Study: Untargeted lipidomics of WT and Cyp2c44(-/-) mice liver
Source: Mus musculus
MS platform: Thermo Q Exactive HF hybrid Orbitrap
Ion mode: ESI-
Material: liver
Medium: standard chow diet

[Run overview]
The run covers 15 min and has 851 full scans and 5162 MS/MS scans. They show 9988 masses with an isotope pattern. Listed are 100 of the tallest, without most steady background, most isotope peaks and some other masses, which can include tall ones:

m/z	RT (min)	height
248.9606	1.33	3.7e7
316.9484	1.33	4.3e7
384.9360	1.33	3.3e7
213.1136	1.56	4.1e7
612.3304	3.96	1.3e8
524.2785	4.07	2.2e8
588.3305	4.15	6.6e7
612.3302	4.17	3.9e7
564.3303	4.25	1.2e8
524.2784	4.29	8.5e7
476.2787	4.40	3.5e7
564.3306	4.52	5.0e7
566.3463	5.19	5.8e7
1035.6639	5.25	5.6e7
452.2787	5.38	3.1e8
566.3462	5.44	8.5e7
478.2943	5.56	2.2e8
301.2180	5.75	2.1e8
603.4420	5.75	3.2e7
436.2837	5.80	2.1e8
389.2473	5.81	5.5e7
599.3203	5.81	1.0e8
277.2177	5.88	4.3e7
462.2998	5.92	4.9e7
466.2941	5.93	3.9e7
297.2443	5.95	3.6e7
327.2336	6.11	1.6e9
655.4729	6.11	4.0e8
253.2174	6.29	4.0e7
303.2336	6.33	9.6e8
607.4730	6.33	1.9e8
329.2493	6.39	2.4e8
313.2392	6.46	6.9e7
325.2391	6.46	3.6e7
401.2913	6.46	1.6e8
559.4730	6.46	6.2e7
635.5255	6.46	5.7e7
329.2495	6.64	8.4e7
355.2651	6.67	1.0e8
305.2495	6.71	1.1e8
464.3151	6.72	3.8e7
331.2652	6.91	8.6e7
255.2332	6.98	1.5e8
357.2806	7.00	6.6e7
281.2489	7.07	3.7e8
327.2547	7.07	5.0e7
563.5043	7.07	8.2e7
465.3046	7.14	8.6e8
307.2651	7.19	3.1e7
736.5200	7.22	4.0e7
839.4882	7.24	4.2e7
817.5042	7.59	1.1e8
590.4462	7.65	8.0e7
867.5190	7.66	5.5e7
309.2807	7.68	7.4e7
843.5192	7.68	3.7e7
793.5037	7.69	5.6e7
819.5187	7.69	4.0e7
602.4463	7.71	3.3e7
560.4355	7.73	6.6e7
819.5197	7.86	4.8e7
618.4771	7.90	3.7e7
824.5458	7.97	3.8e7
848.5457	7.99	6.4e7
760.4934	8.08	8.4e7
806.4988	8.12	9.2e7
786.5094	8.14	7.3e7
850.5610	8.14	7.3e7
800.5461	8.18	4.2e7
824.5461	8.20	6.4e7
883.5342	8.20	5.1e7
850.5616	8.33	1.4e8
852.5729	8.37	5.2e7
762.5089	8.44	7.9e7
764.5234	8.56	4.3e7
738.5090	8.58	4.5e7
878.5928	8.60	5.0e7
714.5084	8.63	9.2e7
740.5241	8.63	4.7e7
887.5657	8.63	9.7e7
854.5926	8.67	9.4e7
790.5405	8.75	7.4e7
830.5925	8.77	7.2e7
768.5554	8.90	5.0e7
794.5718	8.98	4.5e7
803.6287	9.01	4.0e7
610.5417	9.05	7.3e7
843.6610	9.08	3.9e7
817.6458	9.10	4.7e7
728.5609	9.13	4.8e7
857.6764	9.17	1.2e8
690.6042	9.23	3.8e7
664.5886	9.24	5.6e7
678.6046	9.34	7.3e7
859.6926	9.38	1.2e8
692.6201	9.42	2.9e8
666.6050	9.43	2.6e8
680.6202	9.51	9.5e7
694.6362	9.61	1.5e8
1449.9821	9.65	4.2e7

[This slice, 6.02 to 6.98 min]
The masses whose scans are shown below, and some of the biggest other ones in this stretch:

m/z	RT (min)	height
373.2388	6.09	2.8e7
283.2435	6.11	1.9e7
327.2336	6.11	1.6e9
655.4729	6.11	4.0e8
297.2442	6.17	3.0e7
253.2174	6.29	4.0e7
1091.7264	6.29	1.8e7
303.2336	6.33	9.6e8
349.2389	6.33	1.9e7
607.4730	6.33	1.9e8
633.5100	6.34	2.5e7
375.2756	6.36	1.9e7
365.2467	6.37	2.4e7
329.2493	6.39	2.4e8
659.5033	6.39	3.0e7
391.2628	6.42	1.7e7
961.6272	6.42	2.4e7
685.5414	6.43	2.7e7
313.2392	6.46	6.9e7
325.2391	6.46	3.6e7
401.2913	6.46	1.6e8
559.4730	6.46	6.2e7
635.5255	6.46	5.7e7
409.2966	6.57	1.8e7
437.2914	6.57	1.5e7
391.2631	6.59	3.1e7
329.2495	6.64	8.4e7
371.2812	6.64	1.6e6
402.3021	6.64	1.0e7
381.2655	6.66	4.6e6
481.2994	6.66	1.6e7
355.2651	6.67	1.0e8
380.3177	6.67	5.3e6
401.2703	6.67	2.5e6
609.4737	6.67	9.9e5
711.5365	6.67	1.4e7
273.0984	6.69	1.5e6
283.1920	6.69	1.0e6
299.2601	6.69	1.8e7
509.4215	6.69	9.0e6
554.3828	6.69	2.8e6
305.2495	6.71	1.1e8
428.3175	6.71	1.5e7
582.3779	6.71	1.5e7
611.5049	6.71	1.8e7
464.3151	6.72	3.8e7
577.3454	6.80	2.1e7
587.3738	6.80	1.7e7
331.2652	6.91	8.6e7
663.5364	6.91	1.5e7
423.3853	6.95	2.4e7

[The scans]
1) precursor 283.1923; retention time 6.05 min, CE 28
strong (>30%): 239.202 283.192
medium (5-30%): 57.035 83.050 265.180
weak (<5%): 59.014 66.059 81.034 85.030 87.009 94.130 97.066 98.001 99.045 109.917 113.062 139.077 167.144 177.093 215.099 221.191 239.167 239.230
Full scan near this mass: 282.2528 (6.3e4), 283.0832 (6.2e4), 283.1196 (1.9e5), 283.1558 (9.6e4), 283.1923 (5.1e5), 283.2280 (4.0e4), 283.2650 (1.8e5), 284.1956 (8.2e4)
Ion C16H27O4-, likely [M-H]- of C16H28O4; structure open. The spectrum may be mixed.
Peak formulas, by exact mass:
  283.192: precursor
  265.180: C16H25O3- (H2O lost)
  239.202: C15H27O2- (CO2 lost)
  221.191: C15H25O- (CH2O3 lost)
  99.045: C5H7O2-
  97.066: C6H9O-
  87.009: C3H3O3-
  83.050: C5H7O-
  81.034: C5H5O-
  59.014: C2H3O2-
  57.035: C3H5O-

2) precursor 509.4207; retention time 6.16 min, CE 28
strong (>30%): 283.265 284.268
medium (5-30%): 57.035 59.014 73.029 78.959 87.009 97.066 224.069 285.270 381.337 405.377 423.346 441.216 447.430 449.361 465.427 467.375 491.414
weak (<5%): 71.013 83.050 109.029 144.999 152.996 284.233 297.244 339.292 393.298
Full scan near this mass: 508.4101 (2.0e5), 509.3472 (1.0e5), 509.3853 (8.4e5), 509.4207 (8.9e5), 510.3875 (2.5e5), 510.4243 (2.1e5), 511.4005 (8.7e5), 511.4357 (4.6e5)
Low-mass fragments fit 97.066 C6H9O-, 87.009 C3H3O3-, 59.014 C2H3O2-, 57.035 C3H5O-. The spectrum may be mixed.

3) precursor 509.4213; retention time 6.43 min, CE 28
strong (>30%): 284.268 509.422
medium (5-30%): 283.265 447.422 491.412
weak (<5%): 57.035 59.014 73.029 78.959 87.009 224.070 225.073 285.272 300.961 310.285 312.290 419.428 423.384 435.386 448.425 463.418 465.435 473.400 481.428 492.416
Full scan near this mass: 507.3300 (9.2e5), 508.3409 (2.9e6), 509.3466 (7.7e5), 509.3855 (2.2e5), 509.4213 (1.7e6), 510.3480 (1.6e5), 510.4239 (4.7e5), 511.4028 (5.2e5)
The ion is C31H57O5-. A better scan would help confirm this.
Peak formulas, by exact mass:
  509.422: precursor
  491.412: C31H55O4- (H2O lost)
  463.418: C30H55O3- (CH2O2 lost)
  447.422: C30H55O2- (CH2O3 lost)
  283.265: C18H35O2-
  73.029: C3H5O2-
  59.014: C2H3O2-

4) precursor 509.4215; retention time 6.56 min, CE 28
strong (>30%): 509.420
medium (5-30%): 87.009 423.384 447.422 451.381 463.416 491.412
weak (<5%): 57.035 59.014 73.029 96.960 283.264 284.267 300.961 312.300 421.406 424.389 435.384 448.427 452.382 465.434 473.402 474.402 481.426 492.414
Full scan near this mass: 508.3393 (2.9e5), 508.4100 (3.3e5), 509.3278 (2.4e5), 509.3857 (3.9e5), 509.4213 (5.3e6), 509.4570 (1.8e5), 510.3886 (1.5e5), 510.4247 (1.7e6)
The ion is C31H57O5-.
Peak formulas, by exact mass:
  509.420: precursor
  491.412: C31H55O4- (H2O lost)
  481.426: C30H57O4- (CO lost)
  473.402: C31H53O3- (2 H2O lost)
  465.434: C30H57O3- (CO2 lost)
  463.416: C30H55O3- (CH2O2 lost)
  451.381: C28H51O4- (C3H6O lost)
  447.422: C30H55O2- (CH2O3 lost)
  435.384: C28H51O3- (C3H6O2 lost)
  423.384: C27H51O3- (C4H6O2 lost)
  421.406: C28H53O2- (C3H4O3 lost)
  283.264: C18H35O2-
  87.009: C3H3O3-
  73.029: C3H5O2-
  59.014: C2H3O2-
  57.035: C3H5O-

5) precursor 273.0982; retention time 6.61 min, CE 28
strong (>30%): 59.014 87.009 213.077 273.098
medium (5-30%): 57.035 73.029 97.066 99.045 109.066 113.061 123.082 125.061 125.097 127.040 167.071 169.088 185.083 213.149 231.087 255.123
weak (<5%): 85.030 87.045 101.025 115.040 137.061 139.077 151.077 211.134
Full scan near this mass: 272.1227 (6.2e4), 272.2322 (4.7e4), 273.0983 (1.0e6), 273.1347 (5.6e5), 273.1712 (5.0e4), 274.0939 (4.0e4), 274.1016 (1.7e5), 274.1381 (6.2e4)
The ion is C12H17O7-.
Peak formulas, by exact mass:
  273.098: precursor
  231.087: C10H15O6- (C2H2O lost)
  213.077: C10H13O5- (C2H4O2 lost)
  185.083: C9H13O4- (C3H4O3 lost)
  169.088: C9H13O3-
  167.071: C9H11O3-
  151.077: C9H11O2-
  127.040: C6H7O3-
  125.097: C8H13O-
  125.061: C7H9O2-
  123.082: C8H11O-
  113.061: C6H9O2-
  109.066: C7H9O-
  99.045: C5H7O2-
  97.066: C6H9O-
  87.009: C3H3O3-
  85.030: C4H5O2-
  73.029: C3H5O2-
  59.014: C2H3O2-
  57.035: C3H5O-

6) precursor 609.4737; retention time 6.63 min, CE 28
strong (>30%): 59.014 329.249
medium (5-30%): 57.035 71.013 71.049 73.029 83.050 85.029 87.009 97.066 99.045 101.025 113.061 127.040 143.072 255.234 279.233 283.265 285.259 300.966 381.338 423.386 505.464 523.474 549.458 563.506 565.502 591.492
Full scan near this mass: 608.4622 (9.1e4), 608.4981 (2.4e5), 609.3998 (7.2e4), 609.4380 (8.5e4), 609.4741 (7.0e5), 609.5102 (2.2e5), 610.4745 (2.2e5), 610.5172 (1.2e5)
Precursor ion composition C36H65O7-; no structure assigned.
Peak formulas, by exact mass:
  523.474: C33H63O4- (C3H2O3 lost)
  505.464: C33H61O3-
  423.386: C27H51O3-
  381.338: C24H45O3-
  329.249: C22H33O2-
  285.259: C21H33-
  283.265: C18H35O2-
  279.233: C18H31O2-
  255.234: C16H31O2-
  143.072: C7H11O3-
  127.040: C6H7O3-
  113.061: C6H9O2-
  101.025: C4H5O3-
  99.045: C5H7O2-
  97.066: C6H9O-
  87.009: C3H3O3-
  85.029: C4H5O2-
  83.050: C5H7O-
  73.029: C3H5O2-
  71.049: C4H7O-
  71.013: C3H3O2-
  59.014: C2H3O2-
  57.035: C3H5O-

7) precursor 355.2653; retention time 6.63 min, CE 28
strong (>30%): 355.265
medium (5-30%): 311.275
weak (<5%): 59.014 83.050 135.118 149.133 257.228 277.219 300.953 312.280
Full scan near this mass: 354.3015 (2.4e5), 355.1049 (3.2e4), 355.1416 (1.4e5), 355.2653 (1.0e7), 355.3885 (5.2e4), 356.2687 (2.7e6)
The ion is C24H35O2-. Likely class: Fatty Acyls.
Peak formulas, by exact mass:
  355.265: precursor
  311.275: C23H35- (CO2 lost)
  277.219: C18H29O2- (C6H6 lost)
  257.228: C19H29- (C5H6O2 lost)
  59.014: C2H3O2-

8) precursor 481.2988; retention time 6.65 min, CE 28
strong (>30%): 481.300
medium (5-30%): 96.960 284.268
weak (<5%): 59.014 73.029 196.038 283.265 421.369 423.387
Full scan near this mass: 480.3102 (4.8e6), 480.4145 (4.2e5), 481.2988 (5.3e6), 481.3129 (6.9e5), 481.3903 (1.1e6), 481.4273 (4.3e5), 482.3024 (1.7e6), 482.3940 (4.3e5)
Low-mass fragments fit 73.029 C3H5O2-, 59.014 C2H3O2-.

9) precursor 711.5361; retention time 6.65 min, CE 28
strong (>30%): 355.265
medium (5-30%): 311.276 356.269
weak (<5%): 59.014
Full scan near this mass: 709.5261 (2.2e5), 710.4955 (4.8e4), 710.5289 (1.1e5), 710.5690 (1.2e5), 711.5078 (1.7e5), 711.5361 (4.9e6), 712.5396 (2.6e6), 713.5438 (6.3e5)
The ion is C48H71O4-. Likely class: Fatty Acyls. This ion alone may not settle the call.
Peak formulas, by exact mass:
  355.265: C24H35O2-
  311.276: C23H35-

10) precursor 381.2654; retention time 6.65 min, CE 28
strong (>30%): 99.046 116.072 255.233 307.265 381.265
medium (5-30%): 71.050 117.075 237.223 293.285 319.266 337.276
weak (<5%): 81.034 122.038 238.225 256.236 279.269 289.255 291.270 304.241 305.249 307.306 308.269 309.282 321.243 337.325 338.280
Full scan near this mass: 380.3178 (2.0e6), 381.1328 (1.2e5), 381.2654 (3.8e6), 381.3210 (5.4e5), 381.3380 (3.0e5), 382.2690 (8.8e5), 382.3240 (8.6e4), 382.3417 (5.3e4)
Ion C22H37O5-, likely [M-H]- of C22H38O5; structure open.
Peak formulas, by exact mass:
  381.265: precursor
  337.276: C21H37O3- (CO2 lost)
  319.266: C21H35O2- (CH2O3 lost)
  307.265: C20H35O2- (C2H2O3 lost)
  305.249: C20H33O2- (C2H4O3 lost)
  293.285: C20H37O- (C2O4 lost)
  291.270: C20H35O- (C2H2O4 lost)
  279.269: C19H35O-
  255.233: C16H31O2-
  237.223: C16H29O-
  99.046: C5H7O2-
  81.034: C5H5O-
  71.050: C4H7O-

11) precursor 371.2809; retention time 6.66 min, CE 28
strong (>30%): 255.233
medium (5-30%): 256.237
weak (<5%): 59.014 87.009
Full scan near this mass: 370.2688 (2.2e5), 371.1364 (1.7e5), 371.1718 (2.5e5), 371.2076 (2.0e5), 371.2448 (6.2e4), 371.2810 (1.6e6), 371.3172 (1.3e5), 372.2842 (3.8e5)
Tentative composition C21H39O5-.
Peak formulas, by exact mass:
  255.233: C16H31O2-

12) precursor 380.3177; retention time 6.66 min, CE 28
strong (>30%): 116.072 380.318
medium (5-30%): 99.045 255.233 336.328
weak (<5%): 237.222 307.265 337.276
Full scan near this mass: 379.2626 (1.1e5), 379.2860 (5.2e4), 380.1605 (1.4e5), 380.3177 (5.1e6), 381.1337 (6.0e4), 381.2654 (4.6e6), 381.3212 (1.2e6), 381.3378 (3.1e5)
Ion C23H42NO3-, likely [M-H]- of C23H43NO3; structure open.
Peak formulas, by exact mass:
  380.318: precursor
  336.328: C22H42NO- (CO2 lost)
  307.265: C20H35O2- (C3H7NO lost)
  255.233: C16H31O2-
  116.072: C5H10NO2-
  99.045: C5H7O2-

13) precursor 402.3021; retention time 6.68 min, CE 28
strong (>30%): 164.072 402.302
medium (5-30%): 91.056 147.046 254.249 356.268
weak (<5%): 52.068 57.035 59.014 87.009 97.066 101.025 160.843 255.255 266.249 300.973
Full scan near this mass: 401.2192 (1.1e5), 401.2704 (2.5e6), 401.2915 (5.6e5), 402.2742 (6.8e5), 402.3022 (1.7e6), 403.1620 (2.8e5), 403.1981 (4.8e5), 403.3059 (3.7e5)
The ion is C25H40NO3-. Likely class: Carboxylic acids and derivatives.
Peak formulas, by exact mass:
  402.302: precursor
  266.249: C17H32NO-
  254.249: C16H32NO-
  164.072: C9H10NO2-
  147.046: C9H7O2-
  91.056: C7H7-
  87.009: C3H3O3-
  59.014: C2H3O2-
  57.035: C3H5O-

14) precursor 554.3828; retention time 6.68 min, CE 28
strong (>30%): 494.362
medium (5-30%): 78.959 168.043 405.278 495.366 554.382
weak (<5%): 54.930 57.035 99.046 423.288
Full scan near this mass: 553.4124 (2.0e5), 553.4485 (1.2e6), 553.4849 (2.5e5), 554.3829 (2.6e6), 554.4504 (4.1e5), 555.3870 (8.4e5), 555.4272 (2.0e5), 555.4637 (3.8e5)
The ion is C27H57NO8P-. Likely class: Glycerophospholipids.
Peak formulas, by exact mass:
  554.382: precursor
  494.362: C25H53NO6P- (C2H4O2 lost)
  405.278: C21H42O5P-
  168.043: C4H11NO4P-
  78.959: O3P-

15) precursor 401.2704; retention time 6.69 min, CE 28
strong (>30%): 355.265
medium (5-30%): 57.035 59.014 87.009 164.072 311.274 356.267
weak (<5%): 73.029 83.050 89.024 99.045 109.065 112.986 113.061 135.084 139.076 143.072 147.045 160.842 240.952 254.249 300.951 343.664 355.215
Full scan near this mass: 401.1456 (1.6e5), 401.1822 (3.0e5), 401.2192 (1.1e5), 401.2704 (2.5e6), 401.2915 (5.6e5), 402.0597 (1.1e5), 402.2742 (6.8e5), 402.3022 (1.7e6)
The ion is C25H37O4-.
Peak formulas, by exact mass:
  355.265: C24H35O2- (CH2O2 lost)
  311.274: C23H35- (C2H2O4 lost)
  147.045: C9H7O2-
  87.009: C3H3O3-
  59.014: C2H3O2-
  57.035: C3H5O-

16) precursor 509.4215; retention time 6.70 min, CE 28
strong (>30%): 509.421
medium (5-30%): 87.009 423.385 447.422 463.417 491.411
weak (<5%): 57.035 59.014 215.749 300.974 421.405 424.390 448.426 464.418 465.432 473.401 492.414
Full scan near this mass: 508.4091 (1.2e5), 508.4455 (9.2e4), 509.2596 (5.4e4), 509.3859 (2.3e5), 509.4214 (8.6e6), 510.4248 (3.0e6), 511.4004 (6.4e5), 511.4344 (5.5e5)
The ion is C31H57O5-.
Peak formulas, by exact mass:
  509.421: precursor
  491.411: C31H55O4- (H2O lost)
  473.401: C31H53O3- (2 H2O lost)
  465.432: C30H57O3- (CO2 lost)
  463.417: C30H55O3- (CH2O2 lost)
  447.422: C30H55O2- (CH2O3 lost)
  423.385: C27H51O3- (C4H6O2 lost)
  421.405: C28H53O2- (C3H4O3 lost)
  87.009: C3H3O3-
  59.014: C2H3O2-
  57.035: C3H5O-

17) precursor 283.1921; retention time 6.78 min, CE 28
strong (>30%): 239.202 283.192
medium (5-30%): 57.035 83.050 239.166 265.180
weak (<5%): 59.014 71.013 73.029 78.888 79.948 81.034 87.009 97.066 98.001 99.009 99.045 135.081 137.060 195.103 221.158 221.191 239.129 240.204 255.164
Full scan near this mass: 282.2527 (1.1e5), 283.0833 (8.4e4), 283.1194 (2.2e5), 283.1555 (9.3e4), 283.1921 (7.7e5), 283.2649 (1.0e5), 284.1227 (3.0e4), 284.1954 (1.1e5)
Ion C16H27O4-, likely [M-H]- of C16H28O4; structure open.
Peak formulas, by exact mass:
  283.192: precursor
  239.202: C15H27O2- (CO2 lost)
  239.166: C14H23O3- (C2H4O lost)
  239.129: C13H19O4- (C3H8 lost)
  221.191: C15H25O- (CH2O3 lost)
  99.045: C5H7O2-
  83.050: C5H7O-
  81.034: C5H5O-
  59.014: C2H3O2-
  57.035: C3H5O-

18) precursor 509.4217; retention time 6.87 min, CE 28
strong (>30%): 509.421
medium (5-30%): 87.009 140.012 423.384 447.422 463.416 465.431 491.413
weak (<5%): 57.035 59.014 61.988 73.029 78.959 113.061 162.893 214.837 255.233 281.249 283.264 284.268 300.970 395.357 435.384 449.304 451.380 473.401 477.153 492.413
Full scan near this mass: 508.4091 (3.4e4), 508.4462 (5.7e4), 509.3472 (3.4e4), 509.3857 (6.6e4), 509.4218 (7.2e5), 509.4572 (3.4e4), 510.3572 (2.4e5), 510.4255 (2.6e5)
The ion is C31H57O5-.
Peak formulas, by exact mass:
  509.421: precursor
  491.413: C31H55O4- (H2O lost)
  473.401: C31H53O3- (2 H2O lost)
  465.431: C30H57O3- (CO2 lost)
  463.416: C30H55O3- (CH2O2 lost)
  451.380: C28H51O4- (C3H6O lost)
  447.422: C30H55O2- (CH2O3 lost)
  435.384: C28H51O3- (C3H6O2 lost)
  423.384: C27H51O3- (C4H6O2 lost)
  283.264: C18H35O2-
  281.249: C18H33O2-
  255.233: C16H31O2-
  140.012: C6H4O4-•
  113.061: C6H9O2-
  87.009: C3H3O3-
  73.029: C3H5O2-
  59.014: C2H3O2-
  57.035: C3H5O-

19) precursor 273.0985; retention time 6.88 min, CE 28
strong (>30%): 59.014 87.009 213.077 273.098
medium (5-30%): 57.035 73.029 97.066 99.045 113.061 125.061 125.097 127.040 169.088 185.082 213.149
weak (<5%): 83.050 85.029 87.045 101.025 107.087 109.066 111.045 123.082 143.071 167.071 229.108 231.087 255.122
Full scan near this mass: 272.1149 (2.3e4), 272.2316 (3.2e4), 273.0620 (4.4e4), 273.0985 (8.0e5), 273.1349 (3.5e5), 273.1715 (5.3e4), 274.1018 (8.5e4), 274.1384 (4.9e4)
The ion is C12H17O7-.
Peak formulas, by exact mass:
  273.098: precursor
  231.087: C10H15O6- (C2H2O lost)
  229.108: C11H17O5- (CO2 lost)
  213.077: C10H13O5- (C2H4O2 lost)
  185.082: C9H13O4- (C3H4O3 lost)
  169.088: C9H13O3-
  127.040: C6H7O3-
  125.097: C8H13O-
  125.061: C7H9O2-
  113.061: C6H9O2-
  109.066: C7H9O-
  101.025: C4H5O3-
  99.045: C5H7O2-
  97.066: C6H9O-
  87.009: C3H3O3-
  83.050: C5H7O-
  73.029: C3H5O2-
  59.014: C2H3O2-
  57.035: C3H5O-

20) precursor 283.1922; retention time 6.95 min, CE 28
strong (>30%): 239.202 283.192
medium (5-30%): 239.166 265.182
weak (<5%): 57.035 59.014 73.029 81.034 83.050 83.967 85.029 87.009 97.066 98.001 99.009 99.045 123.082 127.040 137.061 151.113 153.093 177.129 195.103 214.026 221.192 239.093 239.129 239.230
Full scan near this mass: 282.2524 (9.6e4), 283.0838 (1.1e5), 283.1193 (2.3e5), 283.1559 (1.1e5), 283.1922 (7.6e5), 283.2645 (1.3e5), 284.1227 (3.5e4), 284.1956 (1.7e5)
Ion C16H27O4-, likely [M-H]- of C16H28O4; structure open.
Peak formulas, by exact mass:
  283.192: precursor
  265.182: C16H25O3- (H2O lost)
  239.202: C15H27O2- (CO2 lost)
  239.166: C14H23O3- (C2H4O lost)
  221.192: C15H25O- (CH2O3 lost)
  127.040: C6H7O3-
  123.082: C8H11O-
  99.045: C5H7O2-
  98.001: C4H2O3-•
  87.009: C3H3O3-
  83.050: C5H7O-
  81.034: C5H5O-
  59.014: C2H3O2-
  57.035: C3H5O-

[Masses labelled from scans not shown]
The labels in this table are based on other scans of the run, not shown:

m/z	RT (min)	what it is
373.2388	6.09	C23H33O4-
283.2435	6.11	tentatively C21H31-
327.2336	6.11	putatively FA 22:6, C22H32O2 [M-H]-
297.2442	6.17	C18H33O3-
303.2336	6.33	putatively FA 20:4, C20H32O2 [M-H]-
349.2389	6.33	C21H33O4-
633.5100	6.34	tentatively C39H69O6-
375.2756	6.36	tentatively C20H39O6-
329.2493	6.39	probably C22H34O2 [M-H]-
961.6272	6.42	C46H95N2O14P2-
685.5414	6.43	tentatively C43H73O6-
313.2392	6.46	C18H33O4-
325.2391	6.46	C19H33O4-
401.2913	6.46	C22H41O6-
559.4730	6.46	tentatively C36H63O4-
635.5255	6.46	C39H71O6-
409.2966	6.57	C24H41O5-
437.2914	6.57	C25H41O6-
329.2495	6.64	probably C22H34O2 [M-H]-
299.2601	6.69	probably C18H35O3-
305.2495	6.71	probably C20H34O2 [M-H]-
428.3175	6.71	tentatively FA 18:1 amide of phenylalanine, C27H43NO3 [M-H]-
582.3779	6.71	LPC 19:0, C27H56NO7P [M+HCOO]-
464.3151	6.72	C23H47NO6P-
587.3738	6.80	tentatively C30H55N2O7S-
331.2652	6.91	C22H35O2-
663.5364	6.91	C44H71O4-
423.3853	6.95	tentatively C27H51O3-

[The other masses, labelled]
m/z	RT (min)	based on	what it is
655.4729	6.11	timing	probably [2M-H]- of the molecule that gives 327.2336 (putatively FA 22:6)
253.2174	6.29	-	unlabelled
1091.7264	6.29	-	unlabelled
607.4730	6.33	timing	probably [2M-H]- of the molecule that gives 303.2336 (putatively FA 20:4)
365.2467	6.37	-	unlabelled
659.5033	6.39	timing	probably [2M-H]- of the molecule that gives 329.2493 (C22H34O2)
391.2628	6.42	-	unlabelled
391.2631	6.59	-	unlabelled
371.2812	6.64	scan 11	tentatively C21H39O5-
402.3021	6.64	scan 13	C25H40NO3-
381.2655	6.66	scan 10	probably C22H38O5 [M-H]-
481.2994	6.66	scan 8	unlabelled
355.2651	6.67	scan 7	C24H35O2-
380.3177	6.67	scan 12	probably C23H43NO3 [M-H]-
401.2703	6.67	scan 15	C25H37O4-
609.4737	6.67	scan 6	C36H65O7-
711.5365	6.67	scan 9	probably C48H71O4-
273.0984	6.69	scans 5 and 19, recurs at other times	C12H17O7- (perhaps background, or a peak's tail)
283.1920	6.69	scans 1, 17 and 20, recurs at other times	probably C16H28O4 [M-H]- (the spectrum may be mixed) (perhaps background, or a peak's tail)
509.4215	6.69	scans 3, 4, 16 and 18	probably C31H57O5-
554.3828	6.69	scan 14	C27H57NO8P-
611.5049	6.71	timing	probably [2M-H]- of the molecule that gives 305.2495 (C20H34O2)
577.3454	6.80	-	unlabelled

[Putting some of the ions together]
- At 6.11 min, 2 masses probably come from one molecule, putatively FA 22:6 (C22H32O2): 327.2336 [M-H]- and 655.4729 [2M-H]-.
- At 6.33 min, 2 masses probably come from one molecule, putatively FA 20:4 (C20H32O2): 303.2336 [M-H]- and 607.4730 [2M-H]-.
- At 6.39 min, 2 masses probably come from one molecule, C22H34O2: 329.2493 [M-H]- and 659.5033 [2M-H]-.
- At 6.71 min, 2 masses probably come from one molecule, C20H34O2: 305.2495 [M-H]- and 611.5049 [2M-H]-.